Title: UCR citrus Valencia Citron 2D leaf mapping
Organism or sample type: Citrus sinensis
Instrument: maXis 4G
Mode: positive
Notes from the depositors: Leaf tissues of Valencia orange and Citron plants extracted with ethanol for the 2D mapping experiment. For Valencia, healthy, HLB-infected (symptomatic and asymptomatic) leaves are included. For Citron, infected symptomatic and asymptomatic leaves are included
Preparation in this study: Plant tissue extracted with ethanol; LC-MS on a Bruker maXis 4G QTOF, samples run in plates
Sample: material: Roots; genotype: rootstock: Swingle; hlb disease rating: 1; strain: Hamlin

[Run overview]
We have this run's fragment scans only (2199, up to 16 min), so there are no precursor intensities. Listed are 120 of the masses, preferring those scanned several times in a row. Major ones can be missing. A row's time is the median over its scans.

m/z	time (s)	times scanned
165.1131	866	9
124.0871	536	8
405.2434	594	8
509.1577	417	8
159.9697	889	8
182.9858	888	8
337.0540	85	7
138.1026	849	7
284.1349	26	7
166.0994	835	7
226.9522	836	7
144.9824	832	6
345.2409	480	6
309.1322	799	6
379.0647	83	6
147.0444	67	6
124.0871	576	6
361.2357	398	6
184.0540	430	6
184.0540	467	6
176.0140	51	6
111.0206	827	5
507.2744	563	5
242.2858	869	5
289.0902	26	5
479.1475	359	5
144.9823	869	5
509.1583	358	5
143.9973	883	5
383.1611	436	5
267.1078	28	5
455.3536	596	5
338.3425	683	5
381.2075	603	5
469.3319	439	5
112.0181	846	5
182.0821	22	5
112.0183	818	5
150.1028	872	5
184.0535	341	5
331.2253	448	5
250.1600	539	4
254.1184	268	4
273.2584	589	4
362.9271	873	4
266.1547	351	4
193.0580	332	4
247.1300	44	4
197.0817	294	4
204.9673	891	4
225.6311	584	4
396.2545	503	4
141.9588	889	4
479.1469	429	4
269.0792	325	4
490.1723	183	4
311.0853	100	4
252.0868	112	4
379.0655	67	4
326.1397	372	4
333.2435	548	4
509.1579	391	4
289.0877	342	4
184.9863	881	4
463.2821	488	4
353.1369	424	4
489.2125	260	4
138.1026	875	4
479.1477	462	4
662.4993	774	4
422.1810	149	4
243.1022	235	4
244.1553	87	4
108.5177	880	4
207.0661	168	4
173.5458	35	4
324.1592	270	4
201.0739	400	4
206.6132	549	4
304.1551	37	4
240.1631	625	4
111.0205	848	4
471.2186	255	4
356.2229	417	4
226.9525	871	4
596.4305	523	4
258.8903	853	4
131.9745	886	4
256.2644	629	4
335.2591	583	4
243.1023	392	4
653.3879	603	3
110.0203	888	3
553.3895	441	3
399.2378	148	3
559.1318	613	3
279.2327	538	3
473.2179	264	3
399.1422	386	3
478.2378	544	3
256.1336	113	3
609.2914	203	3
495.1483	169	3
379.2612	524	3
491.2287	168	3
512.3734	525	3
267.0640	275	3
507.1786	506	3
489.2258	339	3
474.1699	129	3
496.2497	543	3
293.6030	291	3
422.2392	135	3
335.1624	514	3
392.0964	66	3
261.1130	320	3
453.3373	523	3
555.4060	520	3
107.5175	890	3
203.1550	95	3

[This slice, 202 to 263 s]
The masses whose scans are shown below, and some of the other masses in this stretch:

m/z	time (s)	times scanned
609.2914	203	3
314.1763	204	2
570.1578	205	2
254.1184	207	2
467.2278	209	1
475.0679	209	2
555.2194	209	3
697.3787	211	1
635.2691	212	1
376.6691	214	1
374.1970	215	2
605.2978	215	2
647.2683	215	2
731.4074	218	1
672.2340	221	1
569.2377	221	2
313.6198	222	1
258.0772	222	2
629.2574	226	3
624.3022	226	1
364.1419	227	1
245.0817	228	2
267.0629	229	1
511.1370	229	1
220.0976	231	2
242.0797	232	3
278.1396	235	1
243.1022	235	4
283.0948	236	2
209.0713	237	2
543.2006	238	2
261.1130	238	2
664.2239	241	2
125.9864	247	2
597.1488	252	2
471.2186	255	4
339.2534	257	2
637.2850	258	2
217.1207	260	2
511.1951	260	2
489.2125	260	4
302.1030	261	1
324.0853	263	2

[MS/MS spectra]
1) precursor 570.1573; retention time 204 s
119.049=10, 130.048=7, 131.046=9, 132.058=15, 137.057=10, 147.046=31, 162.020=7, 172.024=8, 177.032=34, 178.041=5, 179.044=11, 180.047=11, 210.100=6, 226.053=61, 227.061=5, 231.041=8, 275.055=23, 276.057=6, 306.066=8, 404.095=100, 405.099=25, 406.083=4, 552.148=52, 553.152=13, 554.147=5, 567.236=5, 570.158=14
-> Losses from the precursor: H2O to 552.148.

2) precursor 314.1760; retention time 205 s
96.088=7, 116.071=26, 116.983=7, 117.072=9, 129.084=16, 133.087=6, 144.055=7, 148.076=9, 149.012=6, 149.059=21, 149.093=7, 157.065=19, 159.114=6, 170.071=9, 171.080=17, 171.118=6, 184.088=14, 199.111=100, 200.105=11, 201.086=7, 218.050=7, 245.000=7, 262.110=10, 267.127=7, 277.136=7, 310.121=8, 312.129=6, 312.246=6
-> Best ion formula, uncertain: C19H24NO3+.
Peaks:
200.105 = C13H14NO+
199.111 = C14H15O+
171.118 = C13H15+
171.080 = C12H11O+
157.065 = C11H9O+
149.059 = C9H9O2+
148.076 = C9H10NO+
116.071 = C5H10NO2+

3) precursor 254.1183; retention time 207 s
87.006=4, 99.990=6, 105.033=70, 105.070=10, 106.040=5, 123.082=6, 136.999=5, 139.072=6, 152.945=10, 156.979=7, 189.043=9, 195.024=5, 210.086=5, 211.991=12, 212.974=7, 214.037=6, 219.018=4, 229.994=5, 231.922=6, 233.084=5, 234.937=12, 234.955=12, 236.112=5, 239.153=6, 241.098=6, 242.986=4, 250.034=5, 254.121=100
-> Formula candidates: C16H16NO2+, score 0.27. Low-mass fragments fit 123.082 C8H11O+.

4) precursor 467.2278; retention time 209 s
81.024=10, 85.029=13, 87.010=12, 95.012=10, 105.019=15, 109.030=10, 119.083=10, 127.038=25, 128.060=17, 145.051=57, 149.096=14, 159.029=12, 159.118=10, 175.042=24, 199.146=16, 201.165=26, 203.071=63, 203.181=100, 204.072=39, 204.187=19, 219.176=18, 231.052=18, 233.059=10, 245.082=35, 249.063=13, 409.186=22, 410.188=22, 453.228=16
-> Best ion formula, uncertain: C24H35O9+.
Peaks:
409.186 = C21H29O8+
245.082 = C14H13O4+
233.059 = C16H9O2+
231.052 = C9H11O7+
219.176 = C15H23O+
203.181 = C15H23+
203.071 = C12H11O3+
201.165 = C15H21+
159.118 = C12H15+
159.029 = C6H7O5+
149.096 = C10H13O+
145.051 = C6H9O4+
127.038 = C6H7O3+
109.030 = C6H5O2+
105.019 = C3H5O4+
95.012 = C5H3O2+
85.029 = C4H5O2+

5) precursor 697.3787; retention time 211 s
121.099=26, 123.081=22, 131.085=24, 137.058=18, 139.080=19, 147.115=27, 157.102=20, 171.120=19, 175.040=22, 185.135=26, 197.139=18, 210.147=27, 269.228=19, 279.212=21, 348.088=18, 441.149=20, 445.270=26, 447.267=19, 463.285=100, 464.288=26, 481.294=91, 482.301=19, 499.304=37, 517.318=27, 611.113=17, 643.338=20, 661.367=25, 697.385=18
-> Best ion formula, uncertain: C36H57O13+. This scan alone may not settle the call. Some main peaks are unassigned, so the spectrum may be mixed.

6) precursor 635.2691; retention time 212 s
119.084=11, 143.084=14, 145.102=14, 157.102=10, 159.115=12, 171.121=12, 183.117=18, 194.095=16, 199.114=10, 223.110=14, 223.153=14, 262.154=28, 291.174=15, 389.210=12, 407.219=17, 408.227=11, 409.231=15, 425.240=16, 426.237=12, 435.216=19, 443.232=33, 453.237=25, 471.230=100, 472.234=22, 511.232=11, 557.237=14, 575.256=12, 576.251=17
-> Low-mass fragments fit 157.102 C12H13+, 145.102 C11H13+.

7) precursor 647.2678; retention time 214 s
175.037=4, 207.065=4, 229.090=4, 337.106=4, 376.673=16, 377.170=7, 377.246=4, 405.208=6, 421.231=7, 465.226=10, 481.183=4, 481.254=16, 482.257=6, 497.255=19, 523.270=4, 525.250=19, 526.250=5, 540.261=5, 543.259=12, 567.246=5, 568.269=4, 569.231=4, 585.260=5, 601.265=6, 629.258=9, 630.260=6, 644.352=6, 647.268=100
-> Best ion formula, uncertain: C31H44NaO13+.
Peaks:
647.268 = C31H44NaO13+ (precursor)
629.258 = C31H42NaO12+
601.265 = C30H42NaO11+
585.260 = C28H41O13+
569.231 = C29H38NaO10+
523.270 = C29H40NaO7+
481.254 = C27H38NaO6+
481.183 = C25H30NaO8+
377.170 = C22H26NaO4+
229.090 = C7H17O8+
207.065 = C11H11O4+
175.037 = C8H8NaO3+

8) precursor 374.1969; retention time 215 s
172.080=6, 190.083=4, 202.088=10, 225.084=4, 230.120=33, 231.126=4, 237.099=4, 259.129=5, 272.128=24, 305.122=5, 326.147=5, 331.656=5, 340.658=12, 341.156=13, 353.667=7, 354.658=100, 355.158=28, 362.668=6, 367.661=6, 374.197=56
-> Ion formula C21H28NO5+; adduct and structure open. This scan alone may not settle the call. Some main peaks are unassigned, so the spectrum may be mixed.

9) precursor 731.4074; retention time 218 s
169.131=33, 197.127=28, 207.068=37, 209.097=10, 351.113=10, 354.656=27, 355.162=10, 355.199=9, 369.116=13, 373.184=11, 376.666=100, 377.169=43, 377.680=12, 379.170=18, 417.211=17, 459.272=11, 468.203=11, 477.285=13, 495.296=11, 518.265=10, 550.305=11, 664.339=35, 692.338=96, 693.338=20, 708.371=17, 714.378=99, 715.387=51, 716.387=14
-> C35H55N8O9+; most likely C35H51N7O9 as [M+NH4]+. No structure assigned.
Ranked candidates for C35H51N7O9 [M+NH4]+:
CC(C)C1NC(=O)C2CCCN2C(=O)C(C(C)C)NC(=O)C2CCCN2C(=O)C(C(C)O)NC(=O)CNC(=O)C(Cc2ccc(O)cc2)NC1=O (in silico), p=0.10
not listed, p=0.90
Peaks:
714.378 = C35H52N7O9+
518.265 = C25H36N5O7+
209.097 = C15H13O+
207.068 = C12H7N4+

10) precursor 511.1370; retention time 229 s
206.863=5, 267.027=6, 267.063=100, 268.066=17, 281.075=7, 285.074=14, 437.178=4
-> Best ion formula, uncertain: C28H24NaO8+. Another ion of the same compound would help confirm this.

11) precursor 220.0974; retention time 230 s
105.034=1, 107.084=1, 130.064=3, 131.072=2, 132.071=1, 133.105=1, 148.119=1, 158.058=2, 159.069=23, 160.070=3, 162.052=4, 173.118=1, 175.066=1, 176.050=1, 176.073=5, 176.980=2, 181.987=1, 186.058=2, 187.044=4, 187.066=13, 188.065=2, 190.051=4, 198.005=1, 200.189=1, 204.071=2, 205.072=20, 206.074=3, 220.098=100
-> Ion formula C12H14NO3+; adduct and structure open. This scan alone may not settle the call.
Peaks:
220.098 = C12H14NO3+ (precursor)
190.051 = C10H8NO3+
130.064 = C9H8N+
105.034 = C7H5O+

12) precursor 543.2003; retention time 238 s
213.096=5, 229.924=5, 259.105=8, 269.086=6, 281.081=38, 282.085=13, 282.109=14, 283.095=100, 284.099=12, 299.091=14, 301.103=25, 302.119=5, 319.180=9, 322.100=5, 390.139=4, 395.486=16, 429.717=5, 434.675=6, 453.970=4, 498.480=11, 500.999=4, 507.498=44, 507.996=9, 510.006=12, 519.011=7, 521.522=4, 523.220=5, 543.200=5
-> Ion formula C30H32NaO8+; adduct and structure open. This scan alone may not settle the call.
Peaks:
543.200 = C30H32NaO8+ (precursor)
301.103 = C15H18NaO5+
213.096 = C7H17O7+

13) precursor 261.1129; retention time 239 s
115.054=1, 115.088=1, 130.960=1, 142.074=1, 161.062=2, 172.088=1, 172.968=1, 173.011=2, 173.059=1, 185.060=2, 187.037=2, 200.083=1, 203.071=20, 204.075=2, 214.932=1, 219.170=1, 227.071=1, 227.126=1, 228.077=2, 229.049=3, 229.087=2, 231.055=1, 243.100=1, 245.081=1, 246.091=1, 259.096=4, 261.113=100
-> Best ion formula, uncertain: C15H17O4+.
Peaks:
261.113 = C15H17O4+ (precursor)
245.081 = C14H13O4+
243.100 = C15H15O3+
229.087 = C14H13O3+
227.071 = C14H11O3+
203.071 = C12H11O3+
185.060 = C12H9O2+
173.059 = C11H9O2+
115.054 = C9H7+

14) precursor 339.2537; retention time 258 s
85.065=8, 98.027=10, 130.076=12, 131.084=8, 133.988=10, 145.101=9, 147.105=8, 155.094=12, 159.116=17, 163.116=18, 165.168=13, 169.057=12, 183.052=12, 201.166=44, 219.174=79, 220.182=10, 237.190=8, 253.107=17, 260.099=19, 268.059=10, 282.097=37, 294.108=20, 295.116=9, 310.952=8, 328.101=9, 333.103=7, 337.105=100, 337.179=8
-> Best ion formula, uncertain: C20H35O4+. Some main peaks are unassigned, so the spectrum may be mixed.

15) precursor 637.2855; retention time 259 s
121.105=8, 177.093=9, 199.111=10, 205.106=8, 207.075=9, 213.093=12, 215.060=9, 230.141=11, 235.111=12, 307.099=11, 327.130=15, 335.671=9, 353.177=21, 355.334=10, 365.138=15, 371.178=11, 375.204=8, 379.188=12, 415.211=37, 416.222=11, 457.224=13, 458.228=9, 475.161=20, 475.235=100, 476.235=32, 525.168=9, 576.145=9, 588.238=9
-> C32H45O13+; most likely C32H44O13 as [M+H]+. No structure assigned. This scan alone may not settle the call.
Peaks:
475.235 = C26H35O8+
475.161 = C24H27O10+
457.224 = C26H33O7+
415.211 = C24H31O6+
379.188 = C24H27O4+
375.204 = C18H31O8+
353.177 = C22H25O4+
327.130 = C12H23O10+
307.099 = C19H15O4+
235.111 = C17H15O+
213.093 = C14H13O2+
205.106 = C9H17O5+
199.111 = C14H15O+

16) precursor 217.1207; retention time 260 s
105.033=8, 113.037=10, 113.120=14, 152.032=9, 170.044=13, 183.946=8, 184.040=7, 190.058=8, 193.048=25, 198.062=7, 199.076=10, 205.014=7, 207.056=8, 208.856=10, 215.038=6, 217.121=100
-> Ion formula C12H18NaO2+; adduct and structure open. Another ion of the same compound would help confirm this.

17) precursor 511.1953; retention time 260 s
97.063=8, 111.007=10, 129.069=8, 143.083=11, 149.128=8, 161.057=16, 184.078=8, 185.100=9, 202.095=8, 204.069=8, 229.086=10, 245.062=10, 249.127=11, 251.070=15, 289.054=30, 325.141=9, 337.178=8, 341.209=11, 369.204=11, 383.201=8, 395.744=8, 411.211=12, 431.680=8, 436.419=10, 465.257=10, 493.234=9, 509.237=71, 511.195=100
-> Best ion formula, uncertain: C26H32NaO9+. This scan alone may not settle the call.

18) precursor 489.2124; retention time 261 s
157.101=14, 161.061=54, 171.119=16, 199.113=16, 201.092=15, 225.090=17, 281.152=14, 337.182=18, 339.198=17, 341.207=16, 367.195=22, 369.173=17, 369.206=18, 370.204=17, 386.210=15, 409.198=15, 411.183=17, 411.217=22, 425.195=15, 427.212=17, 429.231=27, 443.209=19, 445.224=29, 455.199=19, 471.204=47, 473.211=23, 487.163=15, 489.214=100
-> Best ion formula, uncertain: C26H33O9+.
Ranked candidates for C26H32O9 [M+H]+:
isolimonoic acid, CC1(C)OCC2(C(O)CC(=O)O)C1CC(=O)C1(C)C2CCC2(C)C(c3ccoc3)OC(=O)C3OC321, p=0.14
Limonoate A-ring-lactone, CC1(C)OC2CC(=O)OCC23C1CC(=O)C1(C)C3CCC(C)(C(O)c2ccoc2)C12OC2C(=O)O, p=0.09
Ichangin, CC(C)(O)C1CC(=O)C2(C)C(CCC3(C)C(c4ccoc4)OC(=O)C4OC432)C12COC(=O)CC2O, p=0.07
CC1(C)OC(CC(=O)O)C2(CO)C1CC(=O)C1(C)C2CCC2(C)C(c3ccoc3)OC(=O)C3OC321, p=0.04
not listed, p=0.66
Peaks:
489.214 = C26H33O9+ (precursor)
471.204 = C26H31O8+
445.224 = C25H33O7+
443.209 = C25H31O7+
427.212 = C25H31O6+
425.195 = C25H29O6+
411.217 = C25H31O5+
411.183 = C24H27O6+
409.198 = C25H29O5+
369.206 = C23H29O4+
369.173 = C22H25O5+
339.198 = C22H27O3+
337.182 = C22H25O3+
281.152 = C19H21O2+
225.090 = C15H13O2+
201.092 = C13H13O2+
199.113 = C14H15O+
161.061 = C10H9O2+
157.101 = C12H13+

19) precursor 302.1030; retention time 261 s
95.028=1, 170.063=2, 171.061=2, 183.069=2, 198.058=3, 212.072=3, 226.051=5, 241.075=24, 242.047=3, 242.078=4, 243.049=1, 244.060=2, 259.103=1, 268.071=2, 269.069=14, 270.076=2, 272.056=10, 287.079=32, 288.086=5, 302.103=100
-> C16H16NO5+; most likely C16H15NO5 as [M+H]+. No structure assigned. Likely class: Quinolines and derivatives.
Ranked candidates for C16H15NO5 [M+H]+:
Citpressine I, COc1cc(O)c2c(=O)c3ccc(O)c(OC)c3n(C)c2c1, p=0.15
grandisine I, COc1cc(O)c2c(=O)c3ccc(OC)c(O)c3n(C)c2c1, p=0.05
not listed, p=0.80
Peaks:
302.103 = C16H16NO5+ (precursor)
288.086 = C15H14NO5+
272.056 = C14H10NO5+
270.076 = C15H12NO4+
244.060 = C13H10NO4+
242.047 = C13H8NO4+
226.051 = C13H8NO3+
212.072 = C13H10NO2+

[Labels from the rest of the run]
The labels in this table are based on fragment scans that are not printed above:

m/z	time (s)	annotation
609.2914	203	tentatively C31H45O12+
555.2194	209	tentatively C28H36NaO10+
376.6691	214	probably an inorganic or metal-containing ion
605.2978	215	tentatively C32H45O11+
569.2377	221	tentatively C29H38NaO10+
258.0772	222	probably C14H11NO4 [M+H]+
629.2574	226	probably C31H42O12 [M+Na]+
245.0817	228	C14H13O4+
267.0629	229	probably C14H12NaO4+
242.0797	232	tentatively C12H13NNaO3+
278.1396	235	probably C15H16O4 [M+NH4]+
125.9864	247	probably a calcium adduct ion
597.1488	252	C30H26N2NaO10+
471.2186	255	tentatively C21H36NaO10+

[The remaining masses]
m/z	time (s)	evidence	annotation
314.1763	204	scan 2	tentatively C19H24NO3+
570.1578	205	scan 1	not assigned
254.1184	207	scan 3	not assigned
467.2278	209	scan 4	tentatively C24H35O9+
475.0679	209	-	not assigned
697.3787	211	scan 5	tentatively C36H57O13+ (the spectrum may be mixed)
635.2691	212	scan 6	not assigned
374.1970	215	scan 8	probably C21H28NO5+ (the spectrum may be mixed)
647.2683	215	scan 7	tentatively C31H44NaO13+
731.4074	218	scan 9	probably C35H51N7O9 [M+NH4]+
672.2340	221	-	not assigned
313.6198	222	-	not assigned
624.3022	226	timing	probably [M+NH4]+ of the molecule that gives 629.2574 (C31H42O12)
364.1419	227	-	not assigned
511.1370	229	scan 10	tentatively C28H24NaO8+
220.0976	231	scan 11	probably C12H14NO3+
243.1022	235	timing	probably [M+H-H2O]+ of the molecule that gives 278.1396 (C15H16O4)
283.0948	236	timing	probably [M+Na]+ of the molecule that gives 278.1396 (C15H16O4)
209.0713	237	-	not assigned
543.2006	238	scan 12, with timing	probably [2M+Na]+ of the molecule that gives 278.1396 (C15H16O4)
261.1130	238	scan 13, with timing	probably [M+H]+ of the molecule that gives 278.1396 (C15H16O4)
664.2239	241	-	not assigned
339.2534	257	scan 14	tentatively C20H35O4+ (the spectrum may be mixed)
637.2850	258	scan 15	probably C32H44O13 [M+H]+
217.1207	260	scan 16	probably C12H18NaO2+
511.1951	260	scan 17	tentatively C26H32NaO9+
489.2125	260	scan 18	tentatively C26H33O9+
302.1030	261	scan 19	probably C16H15NO5 [M+H]+
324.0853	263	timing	probably [M+Na]+ of the molecule that gives 302.1030 (C16H15NO5)

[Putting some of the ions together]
- At 226 s, 2 masses probably come from one molecule, C31H42O12: 629.2574 [M+Na]+ and 624.3022 [M+NH4]+.
- At 235 s, 5 masses probably come from one molecule, C15H16O4: 278.1396 [M+NH4]+, 261.1130 [M+H]+, 283.0948 [M+Na]+, 243.1022 [M+H-H2O]+ and 543.2006 [2M+Na]+.
- At 261 s, 2 masses probably come from one molecule, C16H15NO5: 302.1030 [M+H]+ and 324.0853 [M+Na]+.